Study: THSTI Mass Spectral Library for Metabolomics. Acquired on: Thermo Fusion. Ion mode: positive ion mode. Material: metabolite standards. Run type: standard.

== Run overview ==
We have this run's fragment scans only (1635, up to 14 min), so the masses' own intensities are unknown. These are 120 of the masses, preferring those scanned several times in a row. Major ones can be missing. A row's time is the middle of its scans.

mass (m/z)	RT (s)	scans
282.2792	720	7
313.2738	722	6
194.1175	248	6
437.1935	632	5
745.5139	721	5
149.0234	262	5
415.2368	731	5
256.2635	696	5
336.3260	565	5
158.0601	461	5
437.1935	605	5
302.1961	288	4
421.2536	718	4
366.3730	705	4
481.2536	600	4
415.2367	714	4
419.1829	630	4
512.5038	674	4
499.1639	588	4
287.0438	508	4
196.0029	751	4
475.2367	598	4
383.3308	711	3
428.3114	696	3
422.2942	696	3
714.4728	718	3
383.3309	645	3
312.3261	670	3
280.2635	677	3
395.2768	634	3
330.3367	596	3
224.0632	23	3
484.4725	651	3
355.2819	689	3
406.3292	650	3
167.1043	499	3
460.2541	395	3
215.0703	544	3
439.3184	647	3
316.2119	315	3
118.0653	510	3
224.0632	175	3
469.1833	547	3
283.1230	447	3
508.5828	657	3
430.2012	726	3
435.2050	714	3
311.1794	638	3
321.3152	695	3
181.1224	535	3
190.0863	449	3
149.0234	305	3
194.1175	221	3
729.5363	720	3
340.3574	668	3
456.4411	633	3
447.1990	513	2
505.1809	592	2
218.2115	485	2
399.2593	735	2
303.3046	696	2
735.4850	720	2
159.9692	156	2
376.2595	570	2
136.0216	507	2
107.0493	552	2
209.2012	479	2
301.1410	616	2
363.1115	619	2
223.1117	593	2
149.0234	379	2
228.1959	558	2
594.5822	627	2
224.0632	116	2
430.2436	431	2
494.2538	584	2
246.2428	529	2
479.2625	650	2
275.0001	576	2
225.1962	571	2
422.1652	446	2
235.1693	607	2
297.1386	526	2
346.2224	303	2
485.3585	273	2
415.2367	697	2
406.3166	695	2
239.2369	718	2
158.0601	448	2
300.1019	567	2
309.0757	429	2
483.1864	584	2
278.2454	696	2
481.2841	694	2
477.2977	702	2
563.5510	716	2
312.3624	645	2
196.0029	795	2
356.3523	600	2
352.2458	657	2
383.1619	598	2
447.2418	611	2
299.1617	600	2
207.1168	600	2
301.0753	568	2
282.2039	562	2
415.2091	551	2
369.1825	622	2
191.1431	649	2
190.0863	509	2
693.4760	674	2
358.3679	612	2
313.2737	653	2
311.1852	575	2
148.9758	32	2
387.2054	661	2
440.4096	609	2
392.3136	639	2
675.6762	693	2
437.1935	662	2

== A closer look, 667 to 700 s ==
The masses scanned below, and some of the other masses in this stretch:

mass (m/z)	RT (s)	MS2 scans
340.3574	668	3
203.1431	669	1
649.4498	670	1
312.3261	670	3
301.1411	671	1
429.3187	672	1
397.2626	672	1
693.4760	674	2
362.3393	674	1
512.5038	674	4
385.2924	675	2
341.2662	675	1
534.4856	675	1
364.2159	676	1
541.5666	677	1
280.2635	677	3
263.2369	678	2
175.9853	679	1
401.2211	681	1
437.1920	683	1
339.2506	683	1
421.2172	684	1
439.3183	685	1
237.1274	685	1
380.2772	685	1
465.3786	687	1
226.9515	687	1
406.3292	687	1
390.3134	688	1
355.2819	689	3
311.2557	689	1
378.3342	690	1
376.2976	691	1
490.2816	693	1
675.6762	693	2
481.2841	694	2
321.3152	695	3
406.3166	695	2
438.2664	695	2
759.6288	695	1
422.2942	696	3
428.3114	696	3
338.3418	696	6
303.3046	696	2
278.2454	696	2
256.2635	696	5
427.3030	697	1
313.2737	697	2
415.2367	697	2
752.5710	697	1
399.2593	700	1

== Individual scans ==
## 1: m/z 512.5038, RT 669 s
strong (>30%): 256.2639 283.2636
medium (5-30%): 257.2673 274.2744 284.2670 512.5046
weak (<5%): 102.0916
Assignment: Ion formula C32H66NO3+; adduct and structure open. Likely class: Fatty Acyls.
Peaks:
- 256.2639 C16H34NO+
- 274.2744 C16H36NO2+
- 283.2636 C18H35O2+
- 512.5046 precursor

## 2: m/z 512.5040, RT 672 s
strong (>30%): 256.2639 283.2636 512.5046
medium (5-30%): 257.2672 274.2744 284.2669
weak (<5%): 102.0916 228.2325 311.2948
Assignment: Ion formula C32H66NO3+; adduct and structure open. Likely class: Fatty Acyls.
Peaks:
- 102.0916 C5H12NO+
- 228.2325 C14H30NO+
- 256.2639 C16H34NO+
- 274.2744 C16H36NO2+
- 283.2636 C18H35O2+
- 512.5046 precursor

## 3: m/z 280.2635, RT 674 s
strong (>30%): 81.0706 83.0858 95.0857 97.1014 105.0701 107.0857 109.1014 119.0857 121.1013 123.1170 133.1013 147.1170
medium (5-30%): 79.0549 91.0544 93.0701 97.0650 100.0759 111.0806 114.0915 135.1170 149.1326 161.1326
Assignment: Tentatively the lipid FA 18:2 amide (C18H33NO, [M+H]+).
Peaks:
- 79.0549 C6H7+
- 81.0706 C6H9+
- 83.0858 C6H11+
- 91.0544 C7H7+
- 93.0701 C7H9+
- 95.0857 C7H11+
- 97.0650 C6H9O+
- 97.1014 C7H13+
- 100.0759 C5H10NO+
- 105.0701 C8H9+
- 107.0857 C8H11+
- 109.1014 C8H13+
- 111.0806 C7H11O+
- 114.0915 C6H12NO+
- 119.0857 C9H11+
- 121.1013 C9H13+
- 123.1170 C9H15+
- 133.1013 C10H13+
- 135.1170 C10H15+
- 147.1170 C11H15+
- 149.1326 C11H17+

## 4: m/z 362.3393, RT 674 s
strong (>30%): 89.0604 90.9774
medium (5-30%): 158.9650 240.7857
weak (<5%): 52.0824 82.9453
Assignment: Ion formula C22H45NNaO+; adduct and structure open. This ion alone may not settle the call. Much of the strong signal is not assigned to this ion.

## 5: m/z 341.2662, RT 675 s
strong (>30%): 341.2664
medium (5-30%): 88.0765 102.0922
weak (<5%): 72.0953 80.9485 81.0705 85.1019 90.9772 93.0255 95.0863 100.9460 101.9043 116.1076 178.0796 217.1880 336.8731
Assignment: Fragments with one fitting formula: 116.1076 C6H14NO+, 95.0863 C7H11+, 85.1019 C6H13+, 81.0705 C6H9+. No formula scored well. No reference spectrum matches.

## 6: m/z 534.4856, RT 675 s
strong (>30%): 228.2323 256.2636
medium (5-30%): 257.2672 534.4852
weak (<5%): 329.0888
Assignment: Ion formula C32H65NNaO3+; adduct and structure open. This ion alone may not settle the call.
Peaks:
- 228.2323 C14H30NO+
- 256.2636 C16H34NO+
- 534.4852 precursor

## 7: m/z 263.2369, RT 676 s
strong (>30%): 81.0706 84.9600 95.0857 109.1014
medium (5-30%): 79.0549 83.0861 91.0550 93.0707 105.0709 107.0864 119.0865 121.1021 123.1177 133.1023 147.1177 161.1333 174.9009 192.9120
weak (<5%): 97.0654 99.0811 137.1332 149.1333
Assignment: Ion C18H31O+, likely [M+H]+ of C18H30O; structure open.
Peaks:
- 79.0549 C6H7+
- 81.0706 C6H9+
- 83.0861 C6H11+
- 91.0550 C7H7+
- 93.0707 C7H9+
- 95.0857 C7H11+
- 97.0654 C6H9O+
- 99.0811 C6H11O+
- 105.0709 C8H9+
- 107.0864 C8H11+
- 109.1014 C8H13+
- 119.0865 C9H11+
- 121.1021 C9H13+
- 123.1177 C9H15+
- 133.1023 C10H13+
- 137.1332 C10H17+
- 147.1177 C11H15+
- 161.1333 C12H17+

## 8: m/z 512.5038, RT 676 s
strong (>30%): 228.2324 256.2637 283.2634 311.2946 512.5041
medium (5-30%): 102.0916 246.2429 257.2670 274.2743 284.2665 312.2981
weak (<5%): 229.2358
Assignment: Ion formula C32H66NO3+; adduct and structure open.
Peaks:
- 102.0916 C5H12NO+
- 228.2324 C14H30NO+
- 246.2429 C14H32NO2+
- 256.2637 C16H34NO+
- 274.2743 C16H36NO2+
- 283.2634 C18H35O2+
- 311.2946 C20H39O2+
- 512.5041 precursor

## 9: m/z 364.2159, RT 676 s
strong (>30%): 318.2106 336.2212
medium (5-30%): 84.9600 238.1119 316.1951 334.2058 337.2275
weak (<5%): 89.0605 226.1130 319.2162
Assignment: Losses from the precursor: CO to 336.2212, CH2O to 334.2058, CH2O2 to 318.2106. Tentative formulas, best first: C17H34NO5S+ 0.42. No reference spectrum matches.

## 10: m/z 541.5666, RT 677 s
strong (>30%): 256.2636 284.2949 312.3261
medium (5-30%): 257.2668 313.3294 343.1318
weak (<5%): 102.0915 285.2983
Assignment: Tentative formulas, best first: C34H73N2O2+ 0.77. If right, neutral C34H72N2O2, [M+H]+. Under C34H73N2O2+: assigned ions: 312.3261 C20H42NO+, 284.2949 C18H38NO+, 256.2636 C16H34NO+. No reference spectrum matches.

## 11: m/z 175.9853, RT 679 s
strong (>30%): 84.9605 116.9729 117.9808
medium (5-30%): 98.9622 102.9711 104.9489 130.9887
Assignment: Likely inorganic or metal-containing ion.

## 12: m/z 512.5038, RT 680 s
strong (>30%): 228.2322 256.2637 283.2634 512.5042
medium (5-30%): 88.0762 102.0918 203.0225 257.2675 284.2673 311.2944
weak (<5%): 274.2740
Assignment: Ion formula C32H66NO3+; adduct and structure open. Likely class: Fatty Acyls.
Peaks:
- 88.0762 C4H10NO+
- 102.0918 C5H12NO+
- 228.2322 C14H30NO+
- 256.2637 C16H34NO+
- 274.2740 C16H36NO2+
- 283.2634 C18H35O2+
- 311.2944 C20H39O2+
- 512.5042 precursor

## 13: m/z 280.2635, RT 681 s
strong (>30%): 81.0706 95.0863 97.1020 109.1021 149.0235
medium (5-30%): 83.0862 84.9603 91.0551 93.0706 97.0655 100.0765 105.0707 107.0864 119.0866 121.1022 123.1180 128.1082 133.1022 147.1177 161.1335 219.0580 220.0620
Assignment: Ion formula C18H34NO+; adduct and structure open.
Peaks:
- 81.0706 C6H9+
- 83.0862 C6H11+
- 91.0551 C7H7+
- 93.0706 C7H9+
- 95.0863 C7H11+
- 97.0655 C6H9O+
- 97.1020 C7H13+
- 100.0765 C5H10NO+
- 105.0707 C8H9+
- 107.0864 C8H11+
- 109.1021 C8H13+
- 119.0866 C9H11+
- 121.1022 C9H13+
- 123.1180 C9H15+
- 128.1082 C7H14NO+
- 133.1022 C10H13+
- 147.1177 C11H15+

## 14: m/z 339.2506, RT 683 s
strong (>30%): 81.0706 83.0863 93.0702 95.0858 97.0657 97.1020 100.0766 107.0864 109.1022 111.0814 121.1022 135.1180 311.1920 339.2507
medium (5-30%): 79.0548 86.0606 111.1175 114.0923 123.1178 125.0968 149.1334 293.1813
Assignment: Fragments with one fitting formula: 125.0968 C8H13O+, 111.1175 C8H15+, 95.0858 C7H11+, 93.0702 C7H9+, 86.0606 C4H8NO+, 83.0863 C6H11+, 81.0706 C6H9+, 79.0548 C6H7+. No formula scored well. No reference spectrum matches.

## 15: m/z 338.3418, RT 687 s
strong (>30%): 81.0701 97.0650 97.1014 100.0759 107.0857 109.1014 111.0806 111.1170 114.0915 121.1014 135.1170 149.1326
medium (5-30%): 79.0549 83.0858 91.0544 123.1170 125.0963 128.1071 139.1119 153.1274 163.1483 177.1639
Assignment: Level 3: C22H43NO | [M+H]+ | FA 22:1 amide or isomer. Double-bond position and branching are not determined. (fatty acid amide).
Peaks:
- 97.1014 C7H13+
- 100.0759 C5H10NO+
- 107.0857 C8H11+
- 109.1014 C8H13+
- 111.0806 C7H11O+
- 114.0915 C6H12NO+
- 121.1014 C9H13+
- 123.1170 C9H15+
- 125.0963 C8H13O+
- 128.1071 C7H14NO+
- 135.1170 C10H15+
- 139.1119 C9H15O+
- 149.1326 C11H17+
- 163.1483 C12H19+

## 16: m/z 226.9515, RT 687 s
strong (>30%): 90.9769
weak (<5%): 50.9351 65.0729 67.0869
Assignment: Likely salt cluster ion.

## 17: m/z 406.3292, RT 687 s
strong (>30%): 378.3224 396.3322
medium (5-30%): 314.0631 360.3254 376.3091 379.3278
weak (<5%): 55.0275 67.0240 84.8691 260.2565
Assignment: Best ion formula, uncertain: C23H45NNaO3+. This ion alone may not settle the call. Much of the strong signal is not assigned to this ion.

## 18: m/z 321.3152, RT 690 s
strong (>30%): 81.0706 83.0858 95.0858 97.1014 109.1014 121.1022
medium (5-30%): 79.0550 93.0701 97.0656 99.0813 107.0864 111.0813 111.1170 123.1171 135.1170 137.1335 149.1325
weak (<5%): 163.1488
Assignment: Ion formula C22H41O+; adduct and structure open. Likely class: Fatty Acyls. May be an in-source fragment.
Peaks:
- 79.0550 C6H7+
- 81.0706 C6H9+
- 83.0858 C6H11+
- 93.0701 C7H9+
- 95.0858 C7H11+
- 97.0656 C6H9O+
- 97.1014 C7H13+
- 99.0813 C6H11O+
- 107.0864 C8H11+
- 109.1014 C8H13+
- 111.0813 C7H11O+
- 111.1170 C8H15+
- 121.1022 C9H13+
- 123.1171 C9H15+
- 135.1170 C10H15+
- 137.1335 C10H17+
- 149.1325 C11H17+
- 163.1488 C12H19+

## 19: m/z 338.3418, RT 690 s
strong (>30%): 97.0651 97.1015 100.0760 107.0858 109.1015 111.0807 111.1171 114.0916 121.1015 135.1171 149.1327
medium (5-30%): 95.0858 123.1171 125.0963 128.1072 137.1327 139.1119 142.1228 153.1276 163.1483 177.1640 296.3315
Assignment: Ion formula C22H44NO+; adduct and structure open. Likely class: Fatty Acyls. May be an in-source fragment.
Peaks:
- 95.0858 C7H11+
- 97.0651 C6H9O+
- 97.1015 C7H13+
- 100.0760 C5H10NO+
- 107.0858 C8H11+
- 109.1015 C8H13+
- 111.0807 C7H11O+
- 111.1171 C8H15+
- 114.0916 C6H12NO+
- 121.1015 C9H13+
- 123.1171 C9H15+
- 125.0963 C8H13O+
- 128.1072 C7H14NO+
- 135.1171 C10H15+
- 137.1327 C10H17+
- 139.1119 C9H15O+
- 142.1228 C8H16NO+
- 149.1327 C11H17+
- 153.1276 C10H17O+
- 163.1483 C12H19+
- 177.1640 C13H21+
- 296.3315 C20H42N+ (C2H2O lost)

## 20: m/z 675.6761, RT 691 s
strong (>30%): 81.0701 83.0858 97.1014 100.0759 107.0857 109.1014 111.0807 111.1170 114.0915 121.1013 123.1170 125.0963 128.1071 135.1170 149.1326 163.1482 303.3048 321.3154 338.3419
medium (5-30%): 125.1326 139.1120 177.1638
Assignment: Ion formula C44H87N2O2+; adduct and structure open. Likely class: Fatty Acyls.
Peaks:
- 81.0701 C6H9+
- 83.0858 C6H11+
- 97.1014 C7H13+
- 100.0759 C5H10NO+
- 107.0857 C8H11+
- 109.1014 C8H13+
- 111.0807 C7H11O+
- 111.1170 C8H15+
- 114.0915 C6H12NO+
- 121.1013 C9H13+
- 123.1170 C9H15+
- 125.0963 C8H13O+
- 125.1326 C9H17+
- 128.1071 C7H14NO+
- 135.1170 C10H15+
- 139.1120 C9H15O+
- 149.1326 C11H17+
- 163.1482 C12H19+
- 177.1638 C13H21+
- 303.3048 C22H39+
- 321.3154 C22H41O+
- 338.3419 C22H44NO+

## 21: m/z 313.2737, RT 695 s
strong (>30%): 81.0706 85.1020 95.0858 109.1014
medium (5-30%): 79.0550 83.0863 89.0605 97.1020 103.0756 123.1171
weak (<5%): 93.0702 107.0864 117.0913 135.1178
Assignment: Ion formula C19H37O3+; adduct and structure open. Likely class: Glycerolipids.
Peaks:
- 79.0550 C6H7+
- 81.0706 C6H9+
- 83.0863 C6H11+
- 85.1020 C6H13+
- 93.0702 C7H9+
- 95.0858 C7H11+
- 97.1020 C7H13+
- 103.0756 C5H11O2+
- 109.1014 C8H13+
- 117.0913 C6H13O2+
- 123.1171 C9H15+

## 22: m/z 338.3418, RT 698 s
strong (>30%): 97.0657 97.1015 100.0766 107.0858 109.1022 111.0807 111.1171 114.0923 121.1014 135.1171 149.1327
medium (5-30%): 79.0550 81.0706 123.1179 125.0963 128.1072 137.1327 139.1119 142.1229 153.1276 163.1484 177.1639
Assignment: Ion formula C22H44NO+; adduct and structure open. Likely class: Fatty Acyls. May be an in-source fragment.
Peaks:
- 79.0550 C6H7+
- 81.0706 C6H9+
- 97.0657 C6H9O+
- 97.1015 C7H13+
- 100.0766 C5H10NO+
- 107.0858 C8H11+
- 109.1022 C8H13+
- 111.0807 C7H11O+
- 111.1171 C8H15+
- 114.0923 C6H12NO+
- 121.1014 C9H13+
- 123.1179 C9H15+
- 125.0963 C8H13O+
- 128.1072 C7H14NO+
- 135.1171 C10H15+
- 137.1327 C10H17+
- 139.1119 C9H15O+
- 142.1229 C8H16NO+
- 149.1327 C11H17+
- 153.1276 C10H17O+
- 163.1484 C12H19+
- 177.1639 C13H21+

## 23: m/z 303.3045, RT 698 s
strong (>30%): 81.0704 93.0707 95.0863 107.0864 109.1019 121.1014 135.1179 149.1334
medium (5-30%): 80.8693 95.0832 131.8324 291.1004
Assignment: Ion formula C22H39+; adduct and structure open. May be an in-source fragment.
Peaks:
- 81.0704 C6H9+
- 93.0707 C7H9+
- 95.0863 C7H11+
- 107.0864 C8H11+
- 109.1019 C8H13+
- 121.1014 C9H13+
- 135.1179 C10H15+
- 149.1334 C11H17+

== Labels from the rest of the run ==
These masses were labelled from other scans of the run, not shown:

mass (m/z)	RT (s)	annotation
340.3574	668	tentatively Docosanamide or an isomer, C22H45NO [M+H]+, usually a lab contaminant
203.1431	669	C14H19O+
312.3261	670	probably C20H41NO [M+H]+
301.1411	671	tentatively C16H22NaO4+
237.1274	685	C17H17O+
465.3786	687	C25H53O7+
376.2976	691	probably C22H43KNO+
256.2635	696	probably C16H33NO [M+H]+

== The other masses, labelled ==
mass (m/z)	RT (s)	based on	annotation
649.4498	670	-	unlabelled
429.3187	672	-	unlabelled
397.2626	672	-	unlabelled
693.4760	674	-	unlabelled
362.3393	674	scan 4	probably C22H45NNaO+ (the spectrum may be mixed)
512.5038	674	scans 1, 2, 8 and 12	C32H66NO3+
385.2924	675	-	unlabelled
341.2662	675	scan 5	unlabelled
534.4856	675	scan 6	probably C32H65NNaO3+
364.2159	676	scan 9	unlabelled
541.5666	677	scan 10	unlabelled
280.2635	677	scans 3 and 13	tentatively FA 18:2 amide, C18H33NO [M+H]+
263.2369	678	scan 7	probably C18H30O [M+H]+
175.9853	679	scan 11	probably an inorganic or metal-containing ion
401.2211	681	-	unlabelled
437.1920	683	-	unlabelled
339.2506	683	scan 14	unlabelled
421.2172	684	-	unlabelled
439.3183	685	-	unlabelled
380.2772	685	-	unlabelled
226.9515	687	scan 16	probably a salt cluster ion
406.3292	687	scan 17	tentatively C23H45NNaO3+ (the spectrum may be mixed)
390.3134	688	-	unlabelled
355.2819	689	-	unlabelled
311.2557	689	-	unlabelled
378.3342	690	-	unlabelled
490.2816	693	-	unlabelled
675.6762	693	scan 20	C44H87N2O2+
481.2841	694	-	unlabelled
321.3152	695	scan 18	C22H41O+
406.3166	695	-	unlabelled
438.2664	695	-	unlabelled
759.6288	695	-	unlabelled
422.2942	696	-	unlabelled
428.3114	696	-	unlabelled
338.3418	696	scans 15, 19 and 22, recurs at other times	tentatively FA 22:1 amide or an isomer, C22H43NO [M+H]+, usually a lab contaminant (perhaps background, or a peak's tail)
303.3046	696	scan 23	probably C22H39+
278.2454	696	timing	probably [M+Na]+ of the molecule that gives 256.2635 (C16H33NO)
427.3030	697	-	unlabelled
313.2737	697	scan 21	C19H37O3+
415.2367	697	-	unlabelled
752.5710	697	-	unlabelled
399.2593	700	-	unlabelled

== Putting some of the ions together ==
- At 696 s, 2 masses probably come from one molecule, C16H33NO: 256.2635 [M+H]+ and 278.2454 [M+Na]+.